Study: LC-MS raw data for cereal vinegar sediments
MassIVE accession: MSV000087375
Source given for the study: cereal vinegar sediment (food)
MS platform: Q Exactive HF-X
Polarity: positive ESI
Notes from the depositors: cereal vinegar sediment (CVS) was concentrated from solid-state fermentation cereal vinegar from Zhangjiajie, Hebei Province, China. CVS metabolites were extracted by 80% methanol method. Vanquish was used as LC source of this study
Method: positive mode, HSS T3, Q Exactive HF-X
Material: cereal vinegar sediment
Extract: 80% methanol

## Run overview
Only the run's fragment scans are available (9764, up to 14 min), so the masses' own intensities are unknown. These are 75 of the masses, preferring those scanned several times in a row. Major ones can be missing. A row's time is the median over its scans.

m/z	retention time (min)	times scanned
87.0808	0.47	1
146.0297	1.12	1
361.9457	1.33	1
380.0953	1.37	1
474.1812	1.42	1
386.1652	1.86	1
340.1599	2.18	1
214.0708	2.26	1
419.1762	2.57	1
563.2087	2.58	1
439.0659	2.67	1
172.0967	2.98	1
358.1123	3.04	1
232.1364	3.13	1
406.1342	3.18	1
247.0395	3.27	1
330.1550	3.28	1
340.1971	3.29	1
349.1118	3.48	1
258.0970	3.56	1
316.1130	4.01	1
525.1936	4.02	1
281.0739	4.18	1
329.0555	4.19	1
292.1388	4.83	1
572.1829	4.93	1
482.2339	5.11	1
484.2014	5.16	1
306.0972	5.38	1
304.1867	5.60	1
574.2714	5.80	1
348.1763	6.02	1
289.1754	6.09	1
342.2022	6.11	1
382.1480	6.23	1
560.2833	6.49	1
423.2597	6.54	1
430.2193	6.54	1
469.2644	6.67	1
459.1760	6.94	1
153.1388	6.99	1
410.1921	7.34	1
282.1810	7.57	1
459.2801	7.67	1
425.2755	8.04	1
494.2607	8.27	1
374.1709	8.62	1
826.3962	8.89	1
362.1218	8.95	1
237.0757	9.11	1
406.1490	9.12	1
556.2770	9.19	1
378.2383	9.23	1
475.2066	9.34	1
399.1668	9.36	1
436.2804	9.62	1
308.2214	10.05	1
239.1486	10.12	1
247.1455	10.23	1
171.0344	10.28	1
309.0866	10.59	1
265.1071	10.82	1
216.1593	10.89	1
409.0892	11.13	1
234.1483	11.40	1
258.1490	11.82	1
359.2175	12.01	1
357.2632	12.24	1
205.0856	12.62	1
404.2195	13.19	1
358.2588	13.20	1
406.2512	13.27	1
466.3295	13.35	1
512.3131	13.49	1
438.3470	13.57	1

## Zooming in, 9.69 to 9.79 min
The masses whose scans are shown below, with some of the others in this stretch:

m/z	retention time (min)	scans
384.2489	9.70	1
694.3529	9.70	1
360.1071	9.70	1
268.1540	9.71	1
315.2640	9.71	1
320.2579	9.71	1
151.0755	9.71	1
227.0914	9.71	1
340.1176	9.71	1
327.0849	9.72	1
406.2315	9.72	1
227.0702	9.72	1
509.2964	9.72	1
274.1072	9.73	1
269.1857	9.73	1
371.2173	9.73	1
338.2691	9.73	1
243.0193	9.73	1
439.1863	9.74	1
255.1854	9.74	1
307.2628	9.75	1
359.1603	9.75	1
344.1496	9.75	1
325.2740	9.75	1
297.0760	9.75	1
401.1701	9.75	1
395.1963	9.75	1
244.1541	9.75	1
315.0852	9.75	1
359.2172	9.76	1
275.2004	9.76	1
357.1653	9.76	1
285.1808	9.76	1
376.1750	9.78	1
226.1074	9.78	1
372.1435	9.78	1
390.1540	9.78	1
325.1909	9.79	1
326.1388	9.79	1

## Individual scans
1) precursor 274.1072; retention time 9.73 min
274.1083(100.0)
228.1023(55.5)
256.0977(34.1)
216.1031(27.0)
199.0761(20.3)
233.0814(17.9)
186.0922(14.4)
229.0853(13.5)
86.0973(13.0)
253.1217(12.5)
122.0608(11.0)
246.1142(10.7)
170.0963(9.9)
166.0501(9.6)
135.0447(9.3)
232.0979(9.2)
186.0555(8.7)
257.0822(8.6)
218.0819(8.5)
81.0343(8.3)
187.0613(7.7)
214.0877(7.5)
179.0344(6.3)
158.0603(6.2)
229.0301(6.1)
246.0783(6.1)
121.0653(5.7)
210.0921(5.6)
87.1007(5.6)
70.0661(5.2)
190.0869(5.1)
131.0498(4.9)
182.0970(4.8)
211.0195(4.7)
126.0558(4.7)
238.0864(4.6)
Composition C15H16NO4+; not identified further. Confidence 1.00.
Annotated peaks:
m/z 274.1083 precursor
m/z 257.0822 C15H13O4+ (NH3 lost)
m/z 256.0977 C15H14NO3+ (H2O lost)
m/z 246.1142 C14H16NO3+ (CO lost)
m/z 238.0864 C15H12NO2+ (2 H2O lost)
m/z 233.0814 C13H13O4+ (C2H3N lost)
m/z 232.0979 C13H14NO3+ (C2H2O lost)
m/z 228.1023 C14H14NO2+ (CH2O2 lost)
m/z 218.0819 C12H12NO3+ (C3H4O lost)
m/z 216.1031 C13H14NO2+ (C2H2O2 lost)
m/z 214.0877 C13H12NO2+ (C2H4O2 lost)
m/z 210.0921 C14H12NO+ (CH2O2 + H2O lost)
m/z 199.0761 C13H11O2+ (C2H5NO2 lost)
m/z 190.0869 C11H12NO2+ (C4H4O2 lost)
m/z 186.0922 C12H12NO+ (C3H4O3 lost)
m/z 186.0555 C11H8NO2+ (C4H8O2 lost)
m/z 182.0970 C13H12N+ (C2H4O4 lost)
m/z 179.0344 C9H7O4+ (C6H9N lost)
m/z 170.0963 C12H12N+
m/z 166.0501 C8H8NO3+
m/z 158.0603 C10H8NO+
m/z 135.0447 C8H7O2+
m/z 131.0498 C9H7O+
m/z 126.0558 C6H8NO2+
m/z 122.0608 C7H8NO+
m/z 121.0653 C8H9O+
m/z 81.0343 C5H5O+
m/z 70.0661 C4H8N+

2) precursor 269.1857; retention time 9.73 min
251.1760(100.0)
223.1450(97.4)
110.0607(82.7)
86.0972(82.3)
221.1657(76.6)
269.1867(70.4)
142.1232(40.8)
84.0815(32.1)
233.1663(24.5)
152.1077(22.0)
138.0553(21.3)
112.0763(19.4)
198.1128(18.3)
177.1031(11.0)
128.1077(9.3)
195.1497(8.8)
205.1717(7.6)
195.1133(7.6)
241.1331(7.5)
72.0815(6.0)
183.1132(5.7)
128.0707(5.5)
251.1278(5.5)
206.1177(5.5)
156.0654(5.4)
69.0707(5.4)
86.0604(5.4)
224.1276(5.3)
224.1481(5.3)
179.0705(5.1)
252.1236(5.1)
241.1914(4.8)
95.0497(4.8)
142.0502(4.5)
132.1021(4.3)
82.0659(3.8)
Best ion formula, uncertain: C14H25N2O3+. This ion alone may not settle the call. Confidence 0.83.
Annotated peaks:
m/z 269.1867 precursor
m/z 251.1760 C14H23N2O2+ (H2O lost)
m/z 241.1914 C13H25N2O2+ (CO lost)
m/z 233.1663 C14H21N2O+ (2 H2O lost)
m/z 223.1450 C12H19N2O2+ (C2H6O lost)
m/z 221.1657 C13H21N2O+ (CH4O2 lost)
m/z 206.1177 C12H16NO2+
m/z 205.1717 C13H21N2+ (CH2O2 + H2O lost)
m/z 198.1128 C10H16NO3+ (C4H9N lost)
m/z 195.1497 C11H19N2O+ (C3H6O2 lost)
m/z 195.1133 C10H15N2O2+ (C4H10O lost)
m/z 183.1132 C9H15N2O2+ (C5H10O lost)
m/z 156.0654 C7H10NO3+
m/z 152.1077 C9H14NO+
m/z 142.1232 C8H16NO+
m/z 142.0502 C6H8NO3+
m/z 138.0553 C7H8NO2+
m/z 132.1021 C6H14NO2+
m/z 128.1077 C7H14NO+
m/z 128.0707 C6H10NO2+
m/z 112.0763 C6H10NO+
m/z 110.0607 C6H8NO+
m/z 95.0497 C6H7O+
m/z 86.0972 C5H12N+
m/z 86.0604 C4H8NO+
m/z 84.0815 C5H10N+
m/z 72.0815 C4H10N+
m/z 69.0707 C5H9+

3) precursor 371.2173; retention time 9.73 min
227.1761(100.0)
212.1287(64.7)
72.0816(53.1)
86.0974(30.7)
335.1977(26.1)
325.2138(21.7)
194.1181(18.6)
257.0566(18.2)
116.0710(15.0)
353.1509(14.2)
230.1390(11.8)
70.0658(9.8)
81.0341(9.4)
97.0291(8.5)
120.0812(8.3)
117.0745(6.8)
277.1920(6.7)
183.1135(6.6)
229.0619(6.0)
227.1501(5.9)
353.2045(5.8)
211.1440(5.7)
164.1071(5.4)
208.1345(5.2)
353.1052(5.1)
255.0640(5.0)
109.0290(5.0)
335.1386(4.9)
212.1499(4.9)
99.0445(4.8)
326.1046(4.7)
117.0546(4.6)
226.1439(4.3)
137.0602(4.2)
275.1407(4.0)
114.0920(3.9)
Ion C18H31N2O6+, likely [M+H]+ of C18H30N2O6; structure open. Confidence 0.80.
Annotated peaks:
m/z 335.1977 C18H27N2O4+ (2 H2O lost)
m/z 325.2138 C17H29N2O4+ (CH2O2 lost)
m/z 277.1920 C16H25N2O2+ (C2H6O4 lost)
m/z 230.1390 C11H20NO4+
m/z 227.1761 C12H23N2O2+
m/z 226.1439 C12H20NO3+
m/z 212.1287 C11H18NO3+
m/z 208.1345 C12H18NO2+
m/z 194.1181 C11H16NO2+
m/z 183.1135 C9H15N2O2+
m/z 164.1071 C10H14NO+
m/z 137.0602 C8H9O2+
m/z 120.0812 C8H10N+
m/z 117.0546 C5H9O3+
m/z 116.0710 C5H10NO2+
m/z 109.0290 C6H5O2+
m/z 99.0445 C5H7O2+
m/z 97.0291 C5H5O2+
m/z 86.0974 C5H12N+
m/z 81.0341 C5H5O+
m/z 72.0816 C4H10N+
m/z 70.0658 C4H8N+

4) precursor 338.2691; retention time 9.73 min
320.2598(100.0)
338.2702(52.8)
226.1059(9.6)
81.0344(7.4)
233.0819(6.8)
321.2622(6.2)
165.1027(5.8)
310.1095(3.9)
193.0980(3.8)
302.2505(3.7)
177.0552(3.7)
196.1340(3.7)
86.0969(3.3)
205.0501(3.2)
Ion C20H36NO3+, likely [M+H]+ of C20H35NO3; structure open. Confidence 0.93.
Annotated peaks:
m/z 338.2702 precursor
m/z 320.2598 C20H34NO2+ (H2O lost)
m/z 81.0344 C5H5O+

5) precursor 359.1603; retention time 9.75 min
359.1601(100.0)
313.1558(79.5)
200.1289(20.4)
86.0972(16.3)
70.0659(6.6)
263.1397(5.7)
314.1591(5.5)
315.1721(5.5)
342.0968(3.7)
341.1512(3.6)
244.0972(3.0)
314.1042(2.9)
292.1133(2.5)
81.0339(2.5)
Best ion formula, uncertain: C19H23N2O5+. Confidence 0.84.
Annotated peaks:
m/z 359.1601 precursor
m/z 341.1512 C19H21N2O4+ (H2O lost)
m/z 315.1721 C18H23N2O3+ (CO2 lost)
m/z 313.1558 C18H21N2O3+ (CH2O2 lost)
m/z 263.1397 C14H19N2O3+ (C5H4O2 lost)
m/z 200.1289 C10H18NO3+
m/z 86.0972 C5H12N+
m/z 70.0659 C4H8N+

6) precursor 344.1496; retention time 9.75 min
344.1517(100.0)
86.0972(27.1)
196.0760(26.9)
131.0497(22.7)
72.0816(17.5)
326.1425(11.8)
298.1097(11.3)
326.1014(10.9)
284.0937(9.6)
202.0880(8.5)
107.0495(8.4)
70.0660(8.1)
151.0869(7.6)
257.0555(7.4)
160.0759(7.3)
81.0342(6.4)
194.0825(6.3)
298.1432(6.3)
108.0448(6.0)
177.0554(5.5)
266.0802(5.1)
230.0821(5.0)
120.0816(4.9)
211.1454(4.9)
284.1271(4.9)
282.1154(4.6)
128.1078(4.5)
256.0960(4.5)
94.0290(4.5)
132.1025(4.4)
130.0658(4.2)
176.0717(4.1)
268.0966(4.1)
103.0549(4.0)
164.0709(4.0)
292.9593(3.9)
Composition C19H22NO5+; not identified further. Confidence 0.94.
Annotated peaks:
m/z 344.1517 precursor
m/z 298.1097 C17H16NO4+ (C2H6O lost)
m/z 284.0937 C16H14NO4+ (C3H8O lost)
m/z 230.0821 C13H12NO3+
m/z 202.0880 C12H12NO2+
m/z 196.0760 C13H10NO+
m/z 194.0825 C10H12NO3+
m/z 177.0554 C10H9O3+
m/z 176.0717 C10H10NO2+
m/z 164.0709 C9H10NO2+
m/z 160.0759 C10H10NO+
m/z 132.1025 C6H14NO2+
m/z 131.0497 C9H7O+
m/z 130.0658 C9H8N+
m/z 128.1078 C7H14NO+
m/z 120.0816 C8H10N+
m/z 108.0448 C6H6NO+
m/z 107.0495 C7H7O+
m/z 103.0549 C8H7+
m/z 94.0290 C5H4NO+
m/z 86.0972 C5H12N+
m/z 81.0342 C5H5O+
m/z 72.0816 C4H10N+
m/z 70.0660 C4H8N+

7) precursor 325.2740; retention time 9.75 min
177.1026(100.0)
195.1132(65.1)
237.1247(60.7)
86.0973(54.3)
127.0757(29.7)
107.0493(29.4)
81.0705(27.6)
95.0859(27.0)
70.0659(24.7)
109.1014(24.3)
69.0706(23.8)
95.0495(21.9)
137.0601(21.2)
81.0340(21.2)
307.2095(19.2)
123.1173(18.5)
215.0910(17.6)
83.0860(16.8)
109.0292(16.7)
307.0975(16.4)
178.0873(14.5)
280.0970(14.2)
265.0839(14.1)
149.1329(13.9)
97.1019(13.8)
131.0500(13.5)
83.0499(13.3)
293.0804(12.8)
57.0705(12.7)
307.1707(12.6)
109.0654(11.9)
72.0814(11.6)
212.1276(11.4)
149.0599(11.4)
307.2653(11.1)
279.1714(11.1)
Precursor loses H2O to 307.2653. Low-mass fragments fit 149.1329 C11H17+, 127.0757 C7H11O2+, 123.1173 C9H15+, 109.1014 C8H13+, 109.0654 C7H9O+, 109.0292 C6H5O2+, 107.0493 C7H7O+, 97.1019 C7H13+, 95.0859 C7H11+, 95.0495 C6H7O+, 86.0973 C5H12N+, 83.0860 C6H11+, 83.0499 C5H7O+, 81.0705 C6H9+, 81.0340 C5H5O+, 72.0814 C4H10N+, 70.0659 C4H8N+, 69.0706 C5H9+, 57.0705 C4H9+. No confident formula. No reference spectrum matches.

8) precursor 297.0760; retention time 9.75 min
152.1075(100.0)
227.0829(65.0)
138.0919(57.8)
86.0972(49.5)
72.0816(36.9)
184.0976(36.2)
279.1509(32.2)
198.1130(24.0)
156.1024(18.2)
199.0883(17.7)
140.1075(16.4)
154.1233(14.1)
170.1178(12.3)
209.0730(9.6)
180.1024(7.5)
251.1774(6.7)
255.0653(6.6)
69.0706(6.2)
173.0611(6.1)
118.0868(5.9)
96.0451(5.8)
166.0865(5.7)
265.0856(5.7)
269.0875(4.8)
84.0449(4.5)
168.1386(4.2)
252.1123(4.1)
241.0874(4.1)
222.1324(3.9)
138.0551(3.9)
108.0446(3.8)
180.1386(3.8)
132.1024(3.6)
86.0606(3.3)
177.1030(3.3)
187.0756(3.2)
Low-mass fragments fit 156.1024 C8H14NO2+, 152.1075 C9H14NO+, 140.1075 C8H14NO+, 138.0919 C8H12NO+, 118.0868 C5H12NO2+, 96.0451 C5H6NO+, 86.0972 C5H12N+, 72.0816 C4H10N+, 69.0706 C5H9+. No confident formula. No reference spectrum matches.

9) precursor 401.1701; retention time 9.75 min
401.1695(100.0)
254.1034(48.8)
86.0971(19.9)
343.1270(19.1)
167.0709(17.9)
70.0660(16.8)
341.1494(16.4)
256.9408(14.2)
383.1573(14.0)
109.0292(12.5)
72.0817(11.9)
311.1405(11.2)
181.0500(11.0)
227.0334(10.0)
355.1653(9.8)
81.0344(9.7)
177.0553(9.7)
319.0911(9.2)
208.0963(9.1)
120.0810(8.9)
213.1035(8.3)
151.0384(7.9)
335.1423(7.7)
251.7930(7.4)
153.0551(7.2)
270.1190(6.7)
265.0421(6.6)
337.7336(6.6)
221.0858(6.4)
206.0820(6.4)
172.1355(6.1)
Low-mass fragments fit 153.0551 C8H9O3+, 120.0810 C8H10N+, 109.0292 C6H5O2+, 86.0971 C5H12N+, 81.0344 C5H5O+, 70.0660 C4H8N+. No confident formula. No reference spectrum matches.

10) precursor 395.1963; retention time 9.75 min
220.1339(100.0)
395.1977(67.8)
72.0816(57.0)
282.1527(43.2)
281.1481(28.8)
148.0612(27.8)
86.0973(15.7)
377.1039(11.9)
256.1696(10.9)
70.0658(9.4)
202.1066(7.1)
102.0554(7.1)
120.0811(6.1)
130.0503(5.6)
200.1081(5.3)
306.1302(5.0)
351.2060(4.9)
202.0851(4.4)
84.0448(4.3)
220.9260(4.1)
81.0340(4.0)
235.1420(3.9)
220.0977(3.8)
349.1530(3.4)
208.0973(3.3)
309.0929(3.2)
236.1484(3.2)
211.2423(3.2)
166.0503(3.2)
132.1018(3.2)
Best ion formula, uncertain: C23H27N2O4+. Confidence 0.63.
Annotated peaks:
m/z 395.1977 precursor
m/z 306.1302 C23H16N+
m/z 220.1339 C13H18NO2+
m/z 200.1081 C13H14NO+
m/z 148.0612 C5H10NO4+
m/z 130.0503 C5H8NO3+
m/z 120.0811 C8H10N+
m/z 102.0554 C4H8NO2+
m/z 86.0973 C5H12N+
m/z 84.0448 C4H6NO+
m/z 72.0816 C4H10N+
m/z 70.0658 C4H8N+

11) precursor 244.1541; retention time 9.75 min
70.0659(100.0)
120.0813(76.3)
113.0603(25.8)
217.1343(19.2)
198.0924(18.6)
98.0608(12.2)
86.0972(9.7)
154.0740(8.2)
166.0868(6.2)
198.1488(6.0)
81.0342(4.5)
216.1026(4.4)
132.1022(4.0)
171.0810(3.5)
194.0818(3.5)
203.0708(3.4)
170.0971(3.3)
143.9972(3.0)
Composition C12H22NO4+; not identified further. Confidence 1.00. Class: Carboxylic acids and derivatives.
Annotated peaks:
m/z 198.1488 C11H20NO2+ (CH2O2 lost)
m/z 166.0868 C9H12NO2+
m/z 132.1022 C6H14NO2+
m/z 120.0813 C8H10N+
m/z 113.0603 C6H9O2+
m/z 98.0608 C5H8NO+
m/z 86.0972 C5H12N+
m/z 81.0342 C5H5O+
m/z 70.0659 C4H8N+

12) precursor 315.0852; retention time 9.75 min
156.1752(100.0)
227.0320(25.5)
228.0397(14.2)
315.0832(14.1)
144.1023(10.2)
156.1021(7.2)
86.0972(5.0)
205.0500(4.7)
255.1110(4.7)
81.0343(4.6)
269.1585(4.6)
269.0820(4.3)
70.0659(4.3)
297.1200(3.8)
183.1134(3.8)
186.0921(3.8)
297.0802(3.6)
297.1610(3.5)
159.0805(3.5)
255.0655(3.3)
Low-mass fragments fit 144.1023 C7H14NO2+, 86.0972 C5H12N+. No confident formula. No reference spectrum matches.

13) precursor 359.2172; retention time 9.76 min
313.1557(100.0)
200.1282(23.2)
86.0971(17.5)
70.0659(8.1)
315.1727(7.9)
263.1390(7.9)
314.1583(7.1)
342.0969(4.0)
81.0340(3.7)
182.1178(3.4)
Low-mass fragments fit 86.0971 C5H12N+, 70.0659 C4H8N+. No confident formula. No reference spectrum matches.

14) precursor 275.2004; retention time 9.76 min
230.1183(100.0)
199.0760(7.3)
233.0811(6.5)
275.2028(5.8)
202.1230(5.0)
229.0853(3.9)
Best ion formula, uncertain: C18H27O2+. A better scan would help confirm this. Some main peaks are unassigned, so the spectrum may be mixed.

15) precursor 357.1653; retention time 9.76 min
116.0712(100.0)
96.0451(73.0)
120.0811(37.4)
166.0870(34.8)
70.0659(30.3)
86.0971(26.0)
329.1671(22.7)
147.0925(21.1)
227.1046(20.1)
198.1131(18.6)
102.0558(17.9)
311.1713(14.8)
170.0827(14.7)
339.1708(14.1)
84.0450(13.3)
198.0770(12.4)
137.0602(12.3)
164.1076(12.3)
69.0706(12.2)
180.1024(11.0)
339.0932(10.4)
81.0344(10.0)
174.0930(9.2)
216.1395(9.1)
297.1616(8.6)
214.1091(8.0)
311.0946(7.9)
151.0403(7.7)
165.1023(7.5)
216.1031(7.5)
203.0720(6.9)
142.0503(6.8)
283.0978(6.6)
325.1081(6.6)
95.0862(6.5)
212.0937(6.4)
Low-mass fragments fit 164.1076 C10H14NO+, 147.0925 C9H11N2+, 142.0503 C6H8NO3+, 120.0811 C8H10N+, 116.0712 C5H10NO2+, 102.0558 C4H8NO2+, 96.0451 C5H6NO+, 95.0862 C7H11+, 86.0971 C5H12N+, 84.0450 C4H6NO+, 81.0344 C5H5O+, 70.0659 C4H8N+, 69.0706 C5H9+. Tentative formulas, best first: C16H25N2O7+, score 0.42. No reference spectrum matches.

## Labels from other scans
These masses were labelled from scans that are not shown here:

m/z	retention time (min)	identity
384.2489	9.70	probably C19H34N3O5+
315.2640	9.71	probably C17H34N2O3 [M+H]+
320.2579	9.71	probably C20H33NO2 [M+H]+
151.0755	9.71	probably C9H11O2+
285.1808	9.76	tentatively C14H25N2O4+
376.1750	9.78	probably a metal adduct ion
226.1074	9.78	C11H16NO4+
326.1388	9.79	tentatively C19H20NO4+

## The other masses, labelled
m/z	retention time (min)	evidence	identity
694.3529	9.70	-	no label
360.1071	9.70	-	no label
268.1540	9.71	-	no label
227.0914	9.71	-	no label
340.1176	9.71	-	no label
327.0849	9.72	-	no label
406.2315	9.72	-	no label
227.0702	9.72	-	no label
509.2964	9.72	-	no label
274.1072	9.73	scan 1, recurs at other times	C15H16NO4+ (perhaps background, or a peak's tail)
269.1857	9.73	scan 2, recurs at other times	tentatively C14H25N2O3+ (perhaps background, or a peak's tail)
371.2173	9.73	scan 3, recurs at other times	probably C18H30N2O6 [M+H]+ (perhaps background, or a peak's tail)
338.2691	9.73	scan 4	probably C20H35NO3 [M+H]+
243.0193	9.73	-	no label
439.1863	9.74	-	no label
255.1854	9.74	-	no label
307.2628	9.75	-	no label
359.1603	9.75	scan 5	tentatively C19H23N2O5+
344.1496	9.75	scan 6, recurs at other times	C19H22NO5+ (perhaps background, or a peak's tail)
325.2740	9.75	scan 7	no label
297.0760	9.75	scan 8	no label
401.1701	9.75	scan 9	no label
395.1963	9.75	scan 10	tentatively C23H27N2O4+
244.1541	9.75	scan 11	C12H22NO4+
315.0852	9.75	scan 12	no label
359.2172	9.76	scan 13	no label
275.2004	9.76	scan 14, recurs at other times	tentatively C18H27O2+ (the spectrum may be mixed) (perhaps background, or a peak's tail)
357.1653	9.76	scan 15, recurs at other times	no label (perhaps background, or a peak's tail)
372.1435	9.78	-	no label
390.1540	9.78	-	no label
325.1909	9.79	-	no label